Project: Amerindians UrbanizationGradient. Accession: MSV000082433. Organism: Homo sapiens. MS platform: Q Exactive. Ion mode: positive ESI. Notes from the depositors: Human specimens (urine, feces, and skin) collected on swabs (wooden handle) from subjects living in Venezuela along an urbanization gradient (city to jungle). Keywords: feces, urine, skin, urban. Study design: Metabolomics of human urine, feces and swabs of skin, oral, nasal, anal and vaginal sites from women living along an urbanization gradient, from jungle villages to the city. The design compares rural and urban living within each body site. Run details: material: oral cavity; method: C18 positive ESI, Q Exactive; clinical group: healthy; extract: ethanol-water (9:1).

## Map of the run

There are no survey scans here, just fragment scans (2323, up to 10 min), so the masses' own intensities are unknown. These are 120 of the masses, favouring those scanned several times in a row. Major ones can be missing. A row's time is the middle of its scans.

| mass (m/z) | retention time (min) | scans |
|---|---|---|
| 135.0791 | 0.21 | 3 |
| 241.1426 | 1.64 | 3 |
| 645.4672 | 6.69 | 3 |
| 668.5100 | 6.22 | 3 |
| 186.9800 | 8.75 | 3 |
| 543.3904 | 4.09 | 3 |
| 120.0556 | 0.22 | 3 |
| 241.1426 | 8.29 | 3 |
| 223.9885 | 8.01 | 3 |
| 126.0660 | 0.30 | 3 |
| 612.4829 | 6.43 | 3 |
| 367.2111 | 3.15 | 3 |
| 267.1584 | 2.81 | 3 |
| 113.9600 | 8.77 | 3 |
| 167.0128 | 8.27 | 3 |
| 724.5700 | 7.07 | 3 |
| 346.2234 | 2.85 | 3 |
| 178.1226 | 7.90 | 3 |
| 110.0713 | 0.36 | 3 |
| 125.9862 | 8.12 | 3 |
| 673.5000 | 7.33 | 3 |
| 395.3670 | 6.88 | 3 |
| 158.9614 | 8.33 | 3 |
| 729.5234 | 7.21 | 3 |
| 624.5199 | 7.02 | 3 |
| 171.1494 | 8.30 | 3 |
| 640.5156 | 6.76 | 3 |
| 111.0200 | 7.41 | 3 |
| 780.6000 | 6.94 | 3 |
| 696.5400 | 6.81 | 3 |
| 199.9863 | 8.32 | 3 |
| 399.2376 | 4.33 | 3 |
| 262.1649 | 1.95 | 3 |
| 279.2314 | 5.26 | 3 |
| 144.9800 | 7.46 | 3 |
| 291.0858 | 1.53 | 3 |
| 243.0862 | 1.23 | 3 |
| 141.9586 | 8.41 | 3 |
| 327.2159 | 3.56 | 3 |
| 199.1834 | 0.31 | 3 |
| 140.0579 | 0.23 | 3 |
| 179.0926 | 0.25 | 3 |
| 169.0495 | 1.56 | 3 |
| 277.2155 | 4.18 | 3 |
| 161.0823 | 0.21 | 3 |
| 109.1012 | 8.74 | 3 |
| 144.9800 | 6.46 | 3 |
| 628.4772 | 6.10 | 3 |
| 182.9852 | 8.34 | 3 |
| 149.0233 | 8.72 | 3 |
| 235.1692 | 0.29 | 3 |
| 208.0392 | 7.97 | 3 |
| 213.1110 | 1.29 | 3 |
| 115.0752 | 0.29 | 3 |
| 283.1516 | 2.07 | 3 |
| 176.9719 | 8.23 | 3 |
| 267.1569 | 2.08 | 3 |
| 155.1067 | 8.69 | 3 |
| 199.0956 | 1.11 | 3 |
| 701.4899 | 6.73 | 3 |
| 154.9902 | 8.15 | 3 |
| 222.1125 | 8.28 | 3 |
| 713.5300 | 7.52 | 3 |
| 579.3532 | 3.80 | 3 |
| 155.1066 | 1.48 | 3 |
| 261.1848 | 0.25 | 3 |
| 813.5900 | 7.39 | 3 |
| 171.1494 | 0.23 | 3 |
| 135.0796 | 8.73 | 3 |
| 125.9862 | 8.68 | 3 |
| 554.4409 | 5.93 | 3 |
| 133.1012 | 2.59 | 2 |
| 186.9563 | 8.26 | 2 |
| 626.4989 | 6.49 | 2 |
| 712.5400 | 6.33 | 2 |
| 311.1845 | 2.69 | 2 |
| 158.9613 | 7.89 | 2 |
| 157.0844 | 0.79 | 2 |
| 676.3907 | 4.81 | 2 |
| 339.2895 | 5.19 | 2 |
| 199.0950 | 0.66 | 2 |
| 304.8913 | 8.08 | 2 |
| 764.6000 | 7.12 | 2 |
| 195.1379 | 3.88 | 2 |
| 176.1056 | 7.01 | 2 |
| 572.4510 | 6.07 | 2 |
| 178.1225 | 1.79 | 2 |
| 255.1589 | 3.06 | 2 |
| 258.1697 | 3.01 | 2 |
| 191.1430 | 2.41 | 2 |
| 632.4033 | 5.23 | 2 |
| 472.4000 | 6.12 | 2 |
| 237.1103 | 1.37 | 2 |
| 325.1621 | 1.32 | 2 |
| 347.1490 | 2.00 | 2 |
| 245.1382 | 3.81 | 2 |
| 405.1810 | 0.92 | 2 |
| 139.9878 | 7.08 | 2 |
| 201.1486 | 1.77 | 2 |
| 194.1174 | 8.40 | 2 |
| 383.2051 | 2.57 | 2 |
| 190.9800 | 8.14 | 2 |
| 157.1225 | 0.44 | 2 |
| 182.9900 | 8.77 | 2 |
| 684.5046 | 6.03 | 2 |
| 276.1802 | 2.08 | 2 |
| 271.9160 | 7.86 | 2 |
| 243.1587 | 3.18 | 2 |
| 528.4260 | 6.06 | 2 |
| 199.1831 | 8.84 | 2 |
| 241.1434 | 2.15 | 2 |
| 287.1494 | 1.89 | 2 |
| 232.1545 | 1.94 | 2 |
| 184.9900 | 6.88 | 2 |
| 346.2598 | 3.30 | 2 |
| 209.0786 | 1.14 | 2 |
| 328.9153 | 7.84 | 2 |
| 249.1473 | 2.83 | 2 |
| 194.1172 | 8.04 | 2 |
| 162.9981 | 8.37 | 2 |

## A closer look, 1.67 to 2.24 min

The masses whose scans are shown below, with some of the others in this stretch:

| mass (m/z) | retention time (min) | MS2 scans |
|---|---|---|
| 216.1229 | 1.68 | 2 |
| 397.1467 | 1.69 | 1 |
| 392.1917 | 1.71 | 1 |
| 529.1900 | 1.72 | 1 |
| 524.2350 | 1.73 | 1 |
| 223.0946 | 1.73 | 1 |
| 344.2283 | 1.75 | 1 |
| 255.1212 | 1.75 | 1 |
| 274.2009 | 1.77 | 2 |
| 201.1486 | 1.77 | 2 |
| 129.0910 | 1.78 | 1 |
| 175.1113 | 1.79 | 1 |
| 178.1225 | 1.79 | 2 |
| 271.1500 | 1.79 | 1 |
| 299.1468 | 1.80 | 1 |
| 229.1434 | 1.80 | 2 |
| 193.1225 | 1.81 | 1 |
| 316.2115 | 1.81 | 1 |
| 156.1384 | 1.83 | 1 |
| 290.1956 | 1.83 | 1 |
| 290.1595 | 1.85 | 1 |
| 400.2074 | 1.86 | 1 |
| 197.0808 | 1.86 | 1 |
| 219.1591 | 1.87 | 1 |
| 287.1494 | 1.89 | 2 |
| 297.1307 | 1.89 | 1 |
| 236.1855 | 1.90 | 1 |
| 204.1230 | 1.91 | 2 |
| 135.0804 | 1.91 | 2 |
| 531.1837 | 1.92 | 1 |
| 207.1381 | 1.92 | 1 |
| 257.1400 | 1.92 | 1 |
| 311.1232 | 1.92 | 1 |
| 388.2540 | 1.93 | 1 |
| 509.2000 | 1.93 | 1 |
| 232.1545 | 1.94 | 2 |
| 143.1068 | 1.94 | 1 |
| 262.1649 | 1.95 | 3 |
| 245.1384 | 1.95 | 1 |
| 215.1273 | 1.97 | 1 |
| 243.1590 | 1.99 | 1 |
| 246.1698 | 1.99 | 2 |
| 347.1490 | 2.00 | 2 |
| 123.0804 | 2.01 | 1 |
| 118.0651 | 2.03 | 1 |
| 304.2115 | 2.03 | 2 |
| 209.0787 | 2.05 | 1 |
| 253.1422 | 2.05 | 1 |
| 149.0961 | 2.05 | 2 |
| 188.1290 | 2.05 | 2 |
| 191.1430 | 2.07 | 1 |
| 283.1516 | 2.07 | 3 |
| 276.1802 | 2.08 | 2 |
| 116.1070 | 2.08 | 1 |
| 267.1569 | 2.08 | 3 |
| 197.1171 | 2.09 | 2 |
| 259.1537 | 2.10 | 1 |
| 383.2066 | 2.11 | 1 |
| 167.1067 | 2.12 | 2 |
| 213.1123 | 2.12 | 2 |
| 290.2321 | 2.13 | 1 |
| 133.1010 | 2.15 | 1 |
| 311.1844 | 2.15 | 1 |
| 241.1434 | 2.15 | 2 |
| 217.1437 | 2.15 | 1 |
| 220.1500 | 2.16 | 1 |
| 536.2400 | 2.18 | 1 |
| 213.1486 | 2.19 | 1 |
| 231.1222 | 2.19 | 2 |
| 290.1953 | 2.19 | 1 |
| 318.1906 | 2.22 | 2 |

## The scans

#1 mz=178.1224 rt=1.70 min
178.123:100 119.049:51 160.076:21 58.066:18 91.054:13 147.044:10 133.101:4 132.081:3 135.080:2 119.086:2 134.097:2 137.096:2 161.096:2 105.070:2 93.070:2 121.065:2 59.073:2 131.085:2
C11H16NO+; most likely C11H16NO as [M]+. No structure assigned. Confidence 0.77.
Annotated peaks: m/z 58.066 C3H8N+ loss of C8H8O; m/z 91.054 C7H7+ loss of C4H9NO; m/z 119.049 C8H7O+ loss of C3H9N; m/z 119.086 C9H11+ loss of C2H5NO; m/z 132.081 C9H10N+ loss of C2H6O; m/z 134.097 C9H12N+ loss of C2H4O; m/z 178.123 C11H16NO+ (precursor)
Chance of each structure for C11H16NO [M]+: (2-formylphenyl)methyl-trimethylazanium, C[N+](C)(C)Cc1ccccc1C=O 0.19; (3-formylphenyl)methyl-trimethylazanium, C[N+](C)(C)Cc1cccc(C=O)c1 0.05; trimethyl(phenacyl)azanium, C[N+](C)(C)CC(=O)c1ccccc1 0.03; other 0.73

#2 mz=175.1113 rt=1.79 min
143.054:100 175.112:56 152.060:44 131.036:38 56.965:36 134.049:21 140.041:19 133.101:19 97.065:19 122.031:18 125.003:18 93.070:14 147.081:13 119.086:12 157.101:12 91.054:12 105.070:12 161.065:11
Tentative composition C12H15O+. Much of the strong signal is not assigned to this ion.

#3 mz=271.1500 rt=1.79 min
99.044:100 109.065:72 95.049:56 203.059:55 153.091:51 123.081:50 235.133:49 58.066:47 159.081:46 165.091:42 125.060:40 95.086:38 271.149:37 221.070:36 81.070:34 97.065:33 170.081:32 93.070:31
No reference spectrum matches. Tentative formulas, best first: C9H23N2O7+, score 0.12. By mass alone: 95.086 C7H11+, 93.070 C7H9+, 81.070 C6H9+, 58.066 C3H8N+.

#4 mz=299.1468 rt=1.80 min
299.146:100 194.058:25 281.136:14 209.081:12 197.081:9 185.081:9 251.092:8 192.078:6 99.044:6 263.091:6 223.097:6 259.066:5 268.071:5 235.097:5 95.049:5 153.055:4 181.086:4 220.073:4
Tentative composition C13H24NaO6+. This scan alone may not settle the call.

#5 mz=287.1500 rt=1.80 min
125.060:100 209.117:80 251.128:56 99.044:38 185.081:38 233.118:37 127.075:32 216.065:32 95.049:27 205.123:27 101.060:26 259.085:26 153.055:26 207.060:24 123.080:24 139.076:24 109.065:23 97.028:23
C14H23O6+; most likely C14H22O6 as [M+H]+. No structure assigned. Confidence 0.85.
Annotated peaks: m/z 95.049 C6H7O+ loss of C8H16O5; m/z 97.028 C5H5O2+ loss of C9H18O4; m/z 99.044 C5H7O2+ loss of C9H16O4; m/z 101.060 C5H9O2+ loss of C9H14O4; m/z 109.065 C7H9O+ loss of C7H14O5; m/z 125.060 C7H9O2+ loss of C7H14O4; m/z 127.075 C7H11O2+ loss of C7H12O4; m/z 139.076 C8H11O2+ loss of C6H12O4; m/z 153.055 C8H9O3+ loss of C6H14O3; m/z 185.081 C9H13O4+ loss of C5H10O2; m/z 205.123 C13H17O2+; m/z 209.117 C12H17O3+ loss of C2H6O3; m/z 233.118 C14H17O3+ loss of 3 H2O; m/z 251.128 C14H19O4+ loss of 2 H2O

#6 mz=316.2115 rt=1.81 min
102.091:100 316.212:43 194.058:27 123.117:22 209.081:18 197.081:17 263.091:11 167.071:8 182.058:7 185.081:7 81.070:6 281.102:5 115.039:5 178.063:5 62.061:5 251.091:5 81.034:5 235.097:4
Tentative composition C16H30NO5+. This scan alone may not settle the call. Confidence 0.86.
Annotated peaks: m/z 62.061 C2H8NO+; m/z 81.034 C5H5O+; m/z 81.070 C6H9+; m/z 102.091 C5H12NO+; m/z 115.039 C5H7O3+; m/z 123.117 C9H15+ loss of C7H15NO5; m/z 167.071 C9H11O3+; m/z 185.081 C9H13O4+ loss of C7H17NO; m/z 316.212 C16H30NO5+ (precursor)

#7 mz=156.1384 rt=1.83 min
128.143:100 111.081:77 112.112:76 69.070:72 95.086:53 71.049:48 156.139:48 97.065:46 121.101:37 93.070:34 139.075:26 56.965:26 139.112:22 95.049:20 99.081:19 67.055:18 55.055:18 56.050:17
C9H18NO+; most likely C9H17NO as [M+H]+. No structure assigned. Confidence 0.72.
Annotated peaks: m/z 55.055 C4H7+ loss of C5H11NO; m/z 56.050 C3H6N+ loss of C6H12O; m/z 67.055 C5H7+ loss of C4H11NO; m/z 69.070 C5H9+ loss of C4H9NO; m/z 71.049 C4H7O+ loss of C5H11N; m/z 93.070 C7H9+; m/z 95.086 C7H11+ loss of C2H7NO; m/z 97.065 C6H9O+ loss of C3H9N; m/z 99.081 C6H11O+ loss of C3H7N; m/z 111.081 C7H11O+ loss of C2H7N; m/z 112.112 C7H14N+ loss of C2H4O; m/z 128.143 C8H18N+ loss of CO; m/z 139.112 C9H15O+ loss of NH3; m/z 156.139 C9H18NO+ (precursor)

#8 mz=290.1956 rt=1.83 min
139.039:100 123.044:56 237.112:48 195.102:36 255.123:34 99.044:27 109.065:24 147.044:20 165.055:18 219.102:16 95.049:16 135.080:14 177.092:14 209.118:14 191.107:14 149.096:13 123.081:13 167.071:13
Tentative composition C14H28NO5+. This scan alone may not settle the call. Confidence 0.79.
Annotated peaks: m/z 95.049 C6H7O+; m/z 99.044 C5H7O2+ loss of C9H21NO3; m/z 109.065 C7H9O+; m/z 123.044 C7H7O2+; m/z 139.039 C7H7O3+; m/z 147.044 C9H7O2+; m/z 177.092 C11H13O2+; m/z 191.107 C12H15O2+; m/z 195.102 C11H15O3+; m/z 209.118 C12H17O3+

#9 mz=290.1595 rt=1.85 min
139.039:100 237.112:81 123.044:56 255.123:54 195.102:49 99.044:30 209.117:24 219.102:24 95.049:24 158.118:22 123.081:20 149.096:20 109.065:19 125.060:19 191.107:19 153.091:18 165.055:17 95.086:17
Composition C13H24NO6+; not identified further. Confidence 1.00.
Annotated peaks: m/z 95.049 C6H7O+ loss of C7H17NO5; m/z 95.086 C7H11+ loss of C6H13NO6; m/z 99.044 C5H7O2+ loss of C8H17NO4; m/z 109.065 C7H9O+ loss of C6H15NO5; m/z 123.044 C7H7O2+; m/z 125.060 C7H9O2+ loss of C6H15NO4; m/z 139.039 C7H7O3+; m/z 158.118 C8H16NO2+ loss of C5H8O4; m/z 191.107 C12H15O2+; m/z 195.102 C11H15O3+; m/z 209.117 C12H17O3+; m/z 219.102 C13H15O3+; m/z 237.112 C13H17O4+ loss of 2 H2O + NH3; m/z 255.123 C13H19O5+ loss of H2O + NH3

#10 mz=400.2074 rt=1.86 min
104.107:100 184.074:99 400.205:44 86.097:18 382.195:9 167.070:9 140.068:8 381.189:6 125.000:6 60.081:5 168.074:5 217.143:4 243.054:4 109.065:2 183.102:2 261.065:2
Tentatively the lipid LPC 8:0;O (C16H34NO8P, [M+H]+). Confidence 0.61.
Annotated peaks: m/z 60.081 C3H10N+; m/z 86.097 C5H12N+; m/z 104.107 C5H14NO+; m/z 125.000 C2H6O4P+; m/z 167.070 C9H11O3+; m/z 184.074 C5H15NO4P+; m/z 217.143 C11H21O4+ loss of C5H14NO4P; m/z 400.205 C16H35NO8P+ (precursor)

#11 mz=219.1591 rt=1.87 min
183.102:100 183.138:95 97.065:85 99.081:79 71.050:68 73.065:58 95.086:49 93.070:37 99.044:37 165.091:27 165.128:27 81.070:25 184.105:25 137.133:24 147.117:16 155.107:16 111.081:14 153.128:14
C11H23O4+; most likely C11H22O4 as [M+H]+. No structure assigned. Confidence 0.95.
Annotated peaks: m/z 71.050 C4H7O+ loss of C7H16O3; m/z 73.065 C4H9O+ loss of C7H14O3; m/z 81.070 C6H9+; m/z 93.070 C7H9+; m/z 95.086 C7H11+; m/z 97.065 C6H9O+; m/z 99.044 C5H7O2+; m/z 99.081 C6H11O+ loss of C5H12O3; m/z 111.081 C7H11O+; m/z 137.133 C10H17+; m/z 147.117 C11H15+; m/z 153.128 C10H17O+; m/z 155.107 C9H15O2+; m/z 165.128 C11H17O+ loss of 3 H2O; m/z 183.138 C11H19O2+ loss of 2 H2O

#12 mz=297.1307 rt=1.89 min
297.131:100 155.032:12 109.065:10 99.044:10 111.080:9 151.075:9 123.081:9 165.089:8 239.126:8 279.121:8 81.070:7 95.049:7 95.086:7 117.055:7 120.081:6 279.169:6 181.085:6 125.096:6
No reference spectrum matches. Tentative formulas, best first: C13H22NaO6+, score 0.10. Neutral losses: H2O to 279.121, C5H8O4 to 165.089. By mass alone: 120.081 C8H10N+, 117.055 C5H9O3+, 95.086 C7H11+, 81.070 C6H9+. Commonly read as 120.081 (phenylalanine immonium), though other structures fit.

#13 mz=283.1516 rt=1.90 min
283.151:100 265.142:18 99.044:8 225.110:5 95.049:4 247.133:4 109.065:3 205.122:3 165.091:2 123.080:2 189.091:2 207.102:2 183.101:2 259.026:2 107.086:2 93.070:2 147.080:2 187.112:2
Tentative composition C13H24NaO5+. This scan alone may not settle the call. Confidence 0.85.
Annotated peaks: m/z 93.070 C7H9+; m/z 95.049 C6H7O+; m/z 99.044 C5H7O2+ loss of C8H17NaO3; m/z 107.086 C8H11+; m/z 109.065 C7H9O+; m/z 147.080 C10H11O+; m/z 165.091 C10H13O2+; m/z 183.101 C10H15O3+; m/z 187.112 C13H15O+; m/z 205.122 C13H17O2+; m/z 225.110 C10H18NaO4+ loss of C3H6O; m/z 265.142 C13H22NaO4+ loss of H2O; m/z 283.151 C13H24NaO5+ (precursor)

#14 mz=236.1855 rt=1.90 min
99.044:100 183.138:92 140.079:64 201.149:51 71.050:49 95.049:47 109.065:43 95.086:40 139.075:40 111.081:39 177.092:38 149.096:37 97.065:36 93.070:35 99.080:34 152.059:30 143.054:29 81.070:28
Comes out with scan 11, and together they fit one molecule, C11H22O4, as [M+H]+ there and [M+NH4]+ here. That would make the ion C11H26NO4+.
Annotated peaks: m/z 71.050 C4H7O+; m/z 81.070 C6H9+; m/z 93.070 C7H9+; m/z 95.049 C6H7O+; m/z 95.086 C7H11+; m/z 97.065 C6H9O+; m/z 99.044 C5H7O2+; m/z 99.080 C6H11O+; m/z 109.065 C7H9O+; m/z 111.081 C7H11O+; m/z 183.138 C11H19O2+ loss of 2 H2O + NH3; m/z 201.149 C11H21O3+ loss of H2O + NH3

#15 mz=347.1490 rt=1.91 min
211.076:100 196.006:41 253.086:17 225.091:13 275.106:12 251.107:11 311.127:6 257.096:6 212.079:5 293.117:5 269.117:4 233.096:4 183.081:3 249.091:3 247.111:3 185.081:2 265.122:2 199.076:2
[M+H]+ of C19H22O6; a weak lead is Oc1ccc2cc1-c1cc(ccc1O)CC(O)C(O)CC(O)C(O)C2 or something close to it. Confidence 0.50.
Annotated peaks: m/z 211.076 C14H11O2+ loss of C5H12O4; m/z 225.091 C15H13O2+ loss of C4H10O4; m/z 251.107 C17H15O2+; m/z 253.086 C16H13O3+; m/z 257.096 C19H13O+; m/z 269.117 C17H17O3+ loss of C2H6O3; m/z 275.106 C19H15O2+; m/z 293.117 C19H17O3+ loss of 3 H2O; m/z 311.127 C19H19O4+ loss of 2 H2O
Chance of each structure for C19H22O6 [M+H]+: Oc1ccc2cc1-c1cc(ccc1O)CC(O)C(O)CC(O)C(O)C2 0.35; Oc1ccc2cc1-c1cc(ccc1O)CC(O)C(O)C(O)CC(O)C2 0.11; other 0.54

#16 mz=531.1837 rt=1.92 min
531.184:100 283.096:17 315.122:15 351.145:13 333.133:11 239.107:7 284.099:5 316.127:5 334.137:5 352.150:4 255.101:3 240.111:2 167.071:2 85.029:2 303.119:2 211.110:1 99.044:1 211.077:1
C25H32NaO11+; most likely C25H32O11 as [M+Na]+. No structure assigned. This ion alone may not settle the call. Confidence 0.87.
Annotated peaks: m/z 85.029 C4H5O2+; m/z 99.044 C5H7O2+; m/z 167.071 C9H11O3+; m/z 211.110 C13H16NaO+; m/z 239.107 C16H15O2+; m/z 255.101 C16H15O3+; m/z 283.096 C17H15O4+; m/z 303.119 C15H20NaO5+; m/z 333.133 C18H21O6+ loss of C7H11NaO5; m/z 351.145 C18H23O7+ loss of C7H9NaO4; m/z 531.184 C25H32NaO11+ (precursor)

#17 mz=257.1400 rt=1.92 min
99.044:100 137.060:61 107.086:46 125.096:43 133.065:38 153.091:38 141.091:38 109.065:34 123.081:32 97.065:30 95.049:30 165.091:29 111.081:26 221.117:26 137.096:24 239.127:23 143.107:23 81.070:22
Tentative composition C13H21O5+. This scan alone may not settle the call. Confidence 0.68.
Annotated peaks: m/z 81.070 C6H9+ loss of C7H12O5; m/z 95.049 C6H7O+ loss of C7H14O4; m/z 97.065 C6H9O+ loss of C7H12O4; m/z 99.044 C5H7O2+ loss of C8H14O3; m/z 107.086 C8H11+ loss of C5H10O5; m/z 109.065 C7H9O+ loss of C6H12O4; m/z 111.081 C7H11O+ loss of C6H10O4; m/z 133.065 C9H9O+; m/z 137.060 C8H9O2+ loss of C5H12O3; m/z 137.096 C9H13O+ loss of C4H8O4; m/z 141.091 C8H13O2+ loss of C5H8O3; m/z 143.107 C8H15O2+ loss of C5H6O3; m/z 165.091 C10H13O2+ loss of C3H8O3; m/z 221.117 C13H17O3+ loss of 2 H2O; m/z 239.127 C13H19O4+ loss of H2O
Chance of each structure for C13H20O5 [M+H]+: 2-[4-(3-Hydroxypropyl)-2-methoxyphenoxy]-1,3-propanediol, COc1cc(CCCO)ccc1OC(CO)CO 0.16; other 0.84

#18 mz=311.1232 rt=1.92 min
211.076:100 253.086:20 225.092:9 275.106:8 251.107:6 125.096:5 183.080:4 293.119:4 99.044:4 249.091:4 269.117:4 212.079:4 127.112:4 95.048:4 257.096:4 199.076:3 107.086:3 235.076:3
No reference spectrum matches. Tentative formulas, best first: C14H19N2O6+, score 0.13.

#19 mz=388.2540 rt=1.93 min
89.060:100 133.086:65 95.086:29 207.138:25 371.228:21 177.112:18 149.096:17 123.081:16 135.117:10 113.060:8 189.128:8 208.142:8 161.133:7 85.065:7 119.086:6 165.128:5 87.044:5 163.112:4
[M+NH4]+ of C16H34O9, probably Octaethylene glycol, OCCOCCOCCOCCOCCOCCOCCOCCO. Confidence 0.83.
Annotated peaks: m/z 85.065 C5H9O+; m/z 87.044 C4H7O2+; m/z 89.060 C4H9O2+ (*CCOCCO); m/z 95.086 C7H11+; m/z 113.060 C6H9O2+; m/z 119.086 C9H11+; m/z 135.117 C10H15+; m/z 161.133 C12H17+; m/z 163.112 C11H15O+; m/z 165.128 C11H17O+; m/z 177.112 C8H17O4+ (*CCOCCOCCOCCO); m/z 189.128 C13H17O+; m/z 207.138 C13H19O2+; m/z 371.228 C16H35O9+ loss of NH3
Chance of each structure for C16H34O9 [M+NH4]+: Octaethylene glycol, OCCOCCOCCOCCOCCOCCOCCOCCO 0.83; other 0.17

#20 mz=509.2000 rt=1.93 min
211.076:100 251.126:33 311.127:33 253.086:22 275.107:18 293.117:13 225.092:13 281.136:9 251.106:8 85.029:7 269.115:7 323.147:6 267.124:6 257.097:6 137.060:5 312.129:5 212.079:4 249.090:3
Appears at about the same time as scan 16, and together they fit one molecule, C25H32O11, as [M+Na]+ there and [M+H]+ here. That would make the ion C25H33O11+.
Annotated peaks: m/z 85.029 C4H5O2+; m/z 137.060 C8H9O2+; m/z 211.076 C14H11O2+; m/z 225.092 C15H13O2+; m/z 251.106 C17H15O2+; m/z 253.086 C16H13O3+; m/z 257.097 C19H13O+; m/z 267.124 C14H19O5+; m/z 275.107 C19H15O2+; m/z 311.127 C19H19O4+ loss of C6H14O7

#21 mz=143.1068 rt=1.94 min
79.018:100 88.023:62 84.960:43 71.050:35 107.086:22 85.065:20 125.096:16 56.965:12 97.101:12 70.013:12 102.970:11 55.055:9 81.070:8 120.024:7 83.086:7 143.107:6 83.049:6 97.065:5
C8H15O2+; most likely C8H14O2 as [M+H]+. No structure assigned. Much of the strong signal is not assigned to this ion.

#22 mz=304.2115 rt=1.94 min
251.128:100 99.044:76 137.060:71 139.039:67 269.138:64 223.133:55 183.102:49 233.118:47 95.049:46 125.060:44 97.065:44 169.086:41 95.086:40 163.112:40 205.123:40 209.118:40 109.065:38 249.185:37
Tentative composition C15H30NO5+. This scan alone may not settle the call. Confidence 0.83.
Annotated peaks: m/z 95.049 C6H7O+; m/z 95.086 C7H11+; m/z 97.065 C6H9O+; m/z 99.044 C5H7O2+; m/z 109.065 C7H9O+; m/z 125.060 C7H9O2+; m/z 137.060 C8H9O2+; m/z 139.039 C7H7O3+; m/z 163.112 C11H15O+; m/z 205.123 C13H17O2+; m/z 209.118 C12H17O3+; m/z 223.133 C13H19O3+

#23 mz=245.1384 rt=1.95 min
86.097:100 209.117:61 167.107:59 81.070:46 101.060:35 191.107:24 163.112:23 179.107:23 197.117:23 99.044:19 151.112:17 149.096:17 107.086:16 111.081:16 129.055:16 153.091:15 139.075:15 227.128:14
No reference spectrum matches. Formula: undetermined. Neutral losses: H2O to 227.128, 2 H2O to 209.117, 3 H2O to 191.107. By mass alone: 107.086 C8H11+, 86.097 C5H12N+, 81.070 C6H9+. Commonly read as 86.097 (leucine or isoleucine immonium), though other structures fit.

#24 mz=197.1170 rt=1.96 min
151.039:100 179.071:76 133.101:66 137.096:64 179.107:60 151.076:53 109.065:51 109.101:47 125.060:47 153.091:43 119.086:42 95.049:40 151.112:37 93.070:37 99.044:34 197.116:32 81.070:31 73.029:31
Composition C11H17O3+; not identified further. Confidence 1.00.
Annotated peaks: m/z 73.029 C3H5O2+ loss of C8H12O; m/z 81.070 C6H9+ loss of C5H8O3; m/z 93.070 C7H9+ loss of C4H8O3; m/z 95.049 C6H7O+ loss of C5H10O2; m/z 99.044 C5H7O2+ loss of C6H10O; m/z 109.065 C7H9O+ loss of C4H8O2; m/z 109.101 C8H13+ loss of C3H4O3; m/z 119.086 C9H11+ loss of C2H6O3; m/z 125.060 C7H9O2+ loss of C4H8O; m/z 137.096 C9H13O+ loss of C2H4O2; m/z 151.076 C9H11O2+ loss of C2H6O; m/z 151.112 C10H15O+ loss of CH2O2; m/z 179.107 C11H15O2+ loss of H2O; m/z 197.116 C11H17O3+ (precursor)

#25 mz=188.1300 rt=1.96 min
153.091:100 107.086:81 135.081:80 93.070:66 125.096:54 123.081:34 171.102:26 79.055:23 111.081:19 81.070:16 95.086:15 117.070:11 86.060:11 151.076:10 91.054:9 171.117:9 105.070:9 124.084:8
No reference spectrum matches. Formula: undetermined. By mass alone: 117.070 C9H9+, 95.086 C7H11+, 86.060 C4H8NO+, 81.070 C6H9+.

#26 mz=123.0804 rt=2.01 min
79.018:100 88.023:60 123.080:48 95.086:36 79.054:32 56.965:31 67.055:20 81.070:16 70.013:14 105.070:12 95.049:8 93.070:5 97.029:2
C8H11O+; most likely C8H10O as [M+H]+. No structure assigned. Confidence 0.85.
Annotated peaks: m/z 67.055 C5H7+ loss of C3H4O; m/z 79.018 C5H3O+ loss of C3H8; m/z 79.054 C6H7+ loss of C2H4O; m/z 81.070 C6H9+ loss of C2H2O; m/z 93.070 C7H9+ loss of CH2O; m/z 95.049 C6H7O+ loss of C2H4; m/z 95.086 C7H11+ loss of CO; m/z 105.070 C8H9+ loss of H2O

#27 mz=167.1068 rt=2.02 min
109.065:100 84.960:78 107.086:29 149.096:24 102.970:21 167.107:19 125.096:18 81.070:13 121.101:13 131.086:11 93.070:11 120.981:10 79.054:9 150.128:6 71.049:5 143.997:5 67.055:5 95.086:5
C10H15O2+; most likely C10H14O2 as [M+H]+. No structure assigned. Confidence 0.83.
Annotated peaks: m/z 67.055 C5H7+ loss of C5H8O2; m/z 71.049 C4H7O+ loss of C6H8O; m/z 79.054 C6H7+ loss of C4H8O2; m/z 81.070 C6H9+ loss of C4H6O2; m/z 93.070 C7H9+ loss of C3H6O2; m/z 95.086 C7H11+ loss of C3H4O2; m/z 107.086 C8H11+ loss of C2H4O2; m/z 109.065 C7H9O+ loss of C3H6O; m/z 131.086 C10H11+ loss of 2 H2O; m/z 167.107 C10H15O2+ (precursor)

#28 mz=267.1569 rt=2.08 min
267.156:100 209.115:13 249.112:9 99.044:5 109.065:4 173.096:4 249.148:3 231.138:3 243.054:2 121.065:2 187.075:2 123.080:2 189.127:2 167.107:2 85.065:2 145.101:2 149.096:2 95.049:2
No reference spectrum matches. Formula: undetermined. Neutral losses: H2O to 249.148.

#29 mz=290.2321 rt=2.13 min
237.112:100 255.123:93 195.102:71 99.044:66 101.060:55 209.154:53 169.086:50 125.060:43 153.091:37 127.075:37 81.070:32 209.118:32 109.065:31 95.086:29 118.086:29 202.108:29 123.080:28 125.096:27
Tentative composition C15H32NO4+. Confidence 0.61.
Annotated peaks: m/z 81.070 C6H9+; m/z 95.086 C7H11+; m/z 99.044 C5H7O2+; m/z 101.060 C5H9O2+ loss of C10H23NO2; m/z 109.065 C7H9O+; m/z 125.060 C7H9O2+; m/z 127.075 C7H11O2+; m/z 209.154 C13H21O2+

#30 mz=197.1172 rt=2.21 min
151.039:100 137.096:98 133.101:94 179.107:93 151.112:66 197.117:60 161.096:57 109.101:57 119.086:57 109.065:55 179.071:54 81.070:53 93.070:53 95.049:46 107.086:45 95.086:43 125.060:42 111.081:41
Composition C11H17O3+; not identified further. Confidence 1.00.
Annotated peaks: m/z 81.070 C6H9+ loss of C5H8O3; m/z 93.070 C7H9+ loss of C4H8O3; m/z 95.049 C6H7O+ loss of C5H10O2; m/z 95.086 C7H11+ loss of C4H6O3; m/z 107.086 C8H11+ loss of C3H6O3; m/z 109.065 C7H9O+ loss of C4H8O2; m/z 109.101 C8H13+ loss of C3H4O3; m/z 111.081 C7H11O+ loss of C4H6O2; m/z 119.086 C9H11+ loss of C2H6O3; m/z 125.060 C7H9O2+ loss of C4H8O; m/z 137.096 C9H13O+ loss of C2H4O2; m/z 151.112 C10H15O+ loss of CH2O2; m/z 161.096 C11H13O+ loss of 2 H2O; m/z 179.107 C11H15O2+ loss of H2O; m/z 197.117 C11H17O3+ (precursor)

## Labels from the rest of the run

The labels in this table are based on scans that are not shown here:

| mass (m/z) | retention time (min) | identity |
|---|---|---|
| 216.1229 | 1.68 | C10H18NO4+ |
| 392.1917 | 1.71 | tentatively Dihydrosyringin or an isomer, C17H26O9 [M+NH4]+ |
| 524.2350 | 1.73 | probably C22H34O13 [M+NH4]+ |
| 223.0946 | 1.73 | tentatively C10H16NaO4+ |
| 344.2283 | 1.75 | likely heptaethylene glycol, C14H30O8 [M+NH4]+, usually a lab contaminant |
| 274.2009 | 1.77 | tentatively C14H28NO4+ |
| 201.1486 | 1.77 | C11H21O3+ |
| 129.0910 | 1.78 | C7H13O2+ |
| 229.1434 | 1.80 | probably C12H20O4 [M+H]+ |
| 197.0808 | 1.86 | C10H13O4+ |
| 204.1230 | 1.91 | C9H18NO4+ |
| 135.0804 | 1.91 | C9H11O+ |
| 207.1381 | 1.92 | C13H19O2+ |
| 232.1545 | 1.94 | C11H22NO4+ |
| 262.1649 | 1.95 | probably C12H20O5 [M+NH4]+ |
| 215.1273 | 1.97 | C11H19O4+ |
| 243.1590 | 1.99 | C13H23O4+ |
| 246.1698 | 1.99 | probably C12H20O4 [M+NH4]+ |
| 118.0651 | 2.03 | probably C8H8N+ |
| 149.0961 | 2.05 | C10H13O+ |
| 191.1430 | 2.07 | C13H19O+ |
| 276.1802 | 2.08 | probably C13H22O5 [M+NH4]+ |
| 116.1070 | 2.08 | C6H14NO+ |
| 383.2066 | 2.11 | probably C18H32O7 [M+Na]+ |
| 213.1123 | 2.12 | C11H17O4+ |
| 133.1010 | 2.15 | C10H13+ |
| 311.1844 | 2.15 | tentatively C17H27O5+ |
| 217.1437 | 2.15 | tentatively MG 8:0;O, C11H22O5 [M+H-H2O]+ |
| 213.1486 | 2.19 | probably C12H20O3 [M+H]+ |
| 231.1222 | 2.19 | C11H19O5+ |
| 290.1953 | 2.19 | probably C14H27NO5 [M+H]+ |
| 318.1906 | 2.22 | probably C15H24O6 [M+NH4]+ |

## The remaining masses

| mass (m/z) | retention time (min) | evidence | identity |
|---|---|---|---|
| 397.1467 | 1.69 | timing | probably [M+Na]+ of the molecule that gives 392.1917 (tentatively Dihydrosyringin or an isomer) |
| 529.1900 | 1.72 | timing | probably [M+Na]+ of the molecule that gives 524.2350 (C22H34O13) |
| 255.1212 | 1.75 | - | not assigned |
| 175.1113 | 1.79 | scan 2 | tentatively C12H15O+ (the spectrum may be mixed) |
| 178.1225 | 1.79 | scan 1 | probably C11H16NO [M]+ |
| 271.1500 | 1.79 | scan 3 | not assigned |
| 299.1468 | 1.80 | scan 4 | tentatively C13H24NaO6+ |
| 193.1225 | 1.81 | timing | probably [M+H-2H2O]+ of the molecule that gives 229.1434 (C12H20O4) |
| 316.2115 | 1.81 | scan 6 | tentatively C16H30NO5+ |
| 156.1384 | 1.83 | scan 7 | probably C9H17NO [M+H]+ |
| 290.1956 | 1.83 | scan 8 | tentatively C14H28NO5+ |
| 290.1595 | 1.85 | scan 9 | C13H24NO6+ |
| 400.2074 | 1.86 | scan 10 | tentatively LPC 8:0;O, C16H34NO8P [M+H]+ |
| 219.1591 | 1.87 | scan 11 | probably C11H22O4 [M+H]+ |
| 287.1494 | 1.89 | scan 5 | probably C14H22O6 [M+H]+ |
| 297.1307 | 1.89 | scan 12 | not assigned |
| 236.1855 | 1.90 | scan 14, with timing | probably [M+NH4]+ of the molecule that gives 219.1591 (C11H22O4) |
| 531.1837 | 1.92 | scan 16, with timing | probably [M+Na]+ of the molecule that gives 509.2000 (C25H32O11) |
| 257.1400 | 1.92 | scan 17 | tentatively C13H21O5+ |
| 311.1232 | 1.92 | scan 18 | not assigned |
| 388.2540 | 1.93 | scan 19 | likely Octaethylene glycol, C16H34O9 [M+NH4]+, usually a lab contaminant |
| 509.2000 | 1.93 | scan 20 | probably C25H32O11 [M+H]+ |
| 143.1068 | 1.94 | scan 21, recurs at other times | probably C8H14O2 [M+H]+ (the spectrum may be mixed) (perhaps background, or a peak's tail) |
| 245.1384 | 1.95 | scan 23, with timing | probably [M+H]+ of the molecule that gives 262.1649 (C12H20O5) |
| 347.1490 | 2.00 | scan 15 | tentatively Oc1ccc2cc1-c1cc(ccc1O)CC(O)C(O)CC(O)C(O)C2 or an isomer, C19H22O6 [M+H]+ |
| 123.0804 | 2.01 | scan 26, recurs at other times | probably C8H10O [M+H]+ (perhaps background, or a peak's tail) |
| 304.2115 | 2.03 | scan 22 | tentatively C15H30NO5+ |
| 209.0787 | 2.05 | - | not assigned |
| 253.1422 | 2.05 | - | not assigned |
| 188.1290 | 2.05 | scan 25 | not assigned |
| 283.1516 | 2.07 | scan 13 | tentatively C13H24NaO5+ |
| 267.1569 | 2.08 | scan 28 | not assigned |
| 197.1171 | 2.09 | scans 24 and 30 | C11H17O3+ |
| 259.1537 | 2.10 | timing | probably [M+H]+ of the molecule that gives 276.1802 (C13H22O5) |
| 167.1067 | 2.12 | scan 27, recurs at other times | probably C10H14O2 [M+H]+ (perhaps background, or a peak's tail) |
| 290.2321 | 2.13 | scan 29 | tentatively C15H32NO4+ |
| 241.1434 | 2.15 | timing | probably [M+H-H2O]+ of the molecule that gives 276.1802 (C13H22O5) |
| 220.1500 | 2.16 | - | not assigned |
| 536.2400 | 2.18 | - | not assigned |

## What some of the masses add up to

- At 1.71 min, 2 masses probably come from one molecule, tentatively Dihydrosyringin or an isomer (C17H26O9): 392.1917 [M+NH4]+ and 397.1467 [M+Na]+.
- At 1.73 min, 2 masses probably come from one molecule, C22H34O13: 524.2350 [M+NH4]+ and 529.1900 [M+Na]+.
- At 1.80 min, 2 masses probably come from one molecule, C12H20O4: 229.1434 [M+H]+ and 193.1225 [M+H-2H2O]+.
- At 1.87 min, 2 masses probably come from one molecule, C11H22O4: 219.1591 [M+H]+ and 236.1855 [M+NH4]+.
- At 1.93 min, 2 masses probably come from one molecule, C25H32O11: 509.2000 [M+H]+ and 531.1837 [M+Na]+.
- At 1.95 min, 2 masses probably come from one molecule, C12H20O5: 262.1649 [M+NH4]+ and 245.1384 [M+H]+.
- At 2.08 min, 3 masses probably come from one molecule, C13H22O5: 276.1802 [M+NH4]+, 259.1537 [M+H]+ and 241.1434 [M+H-H2O]+.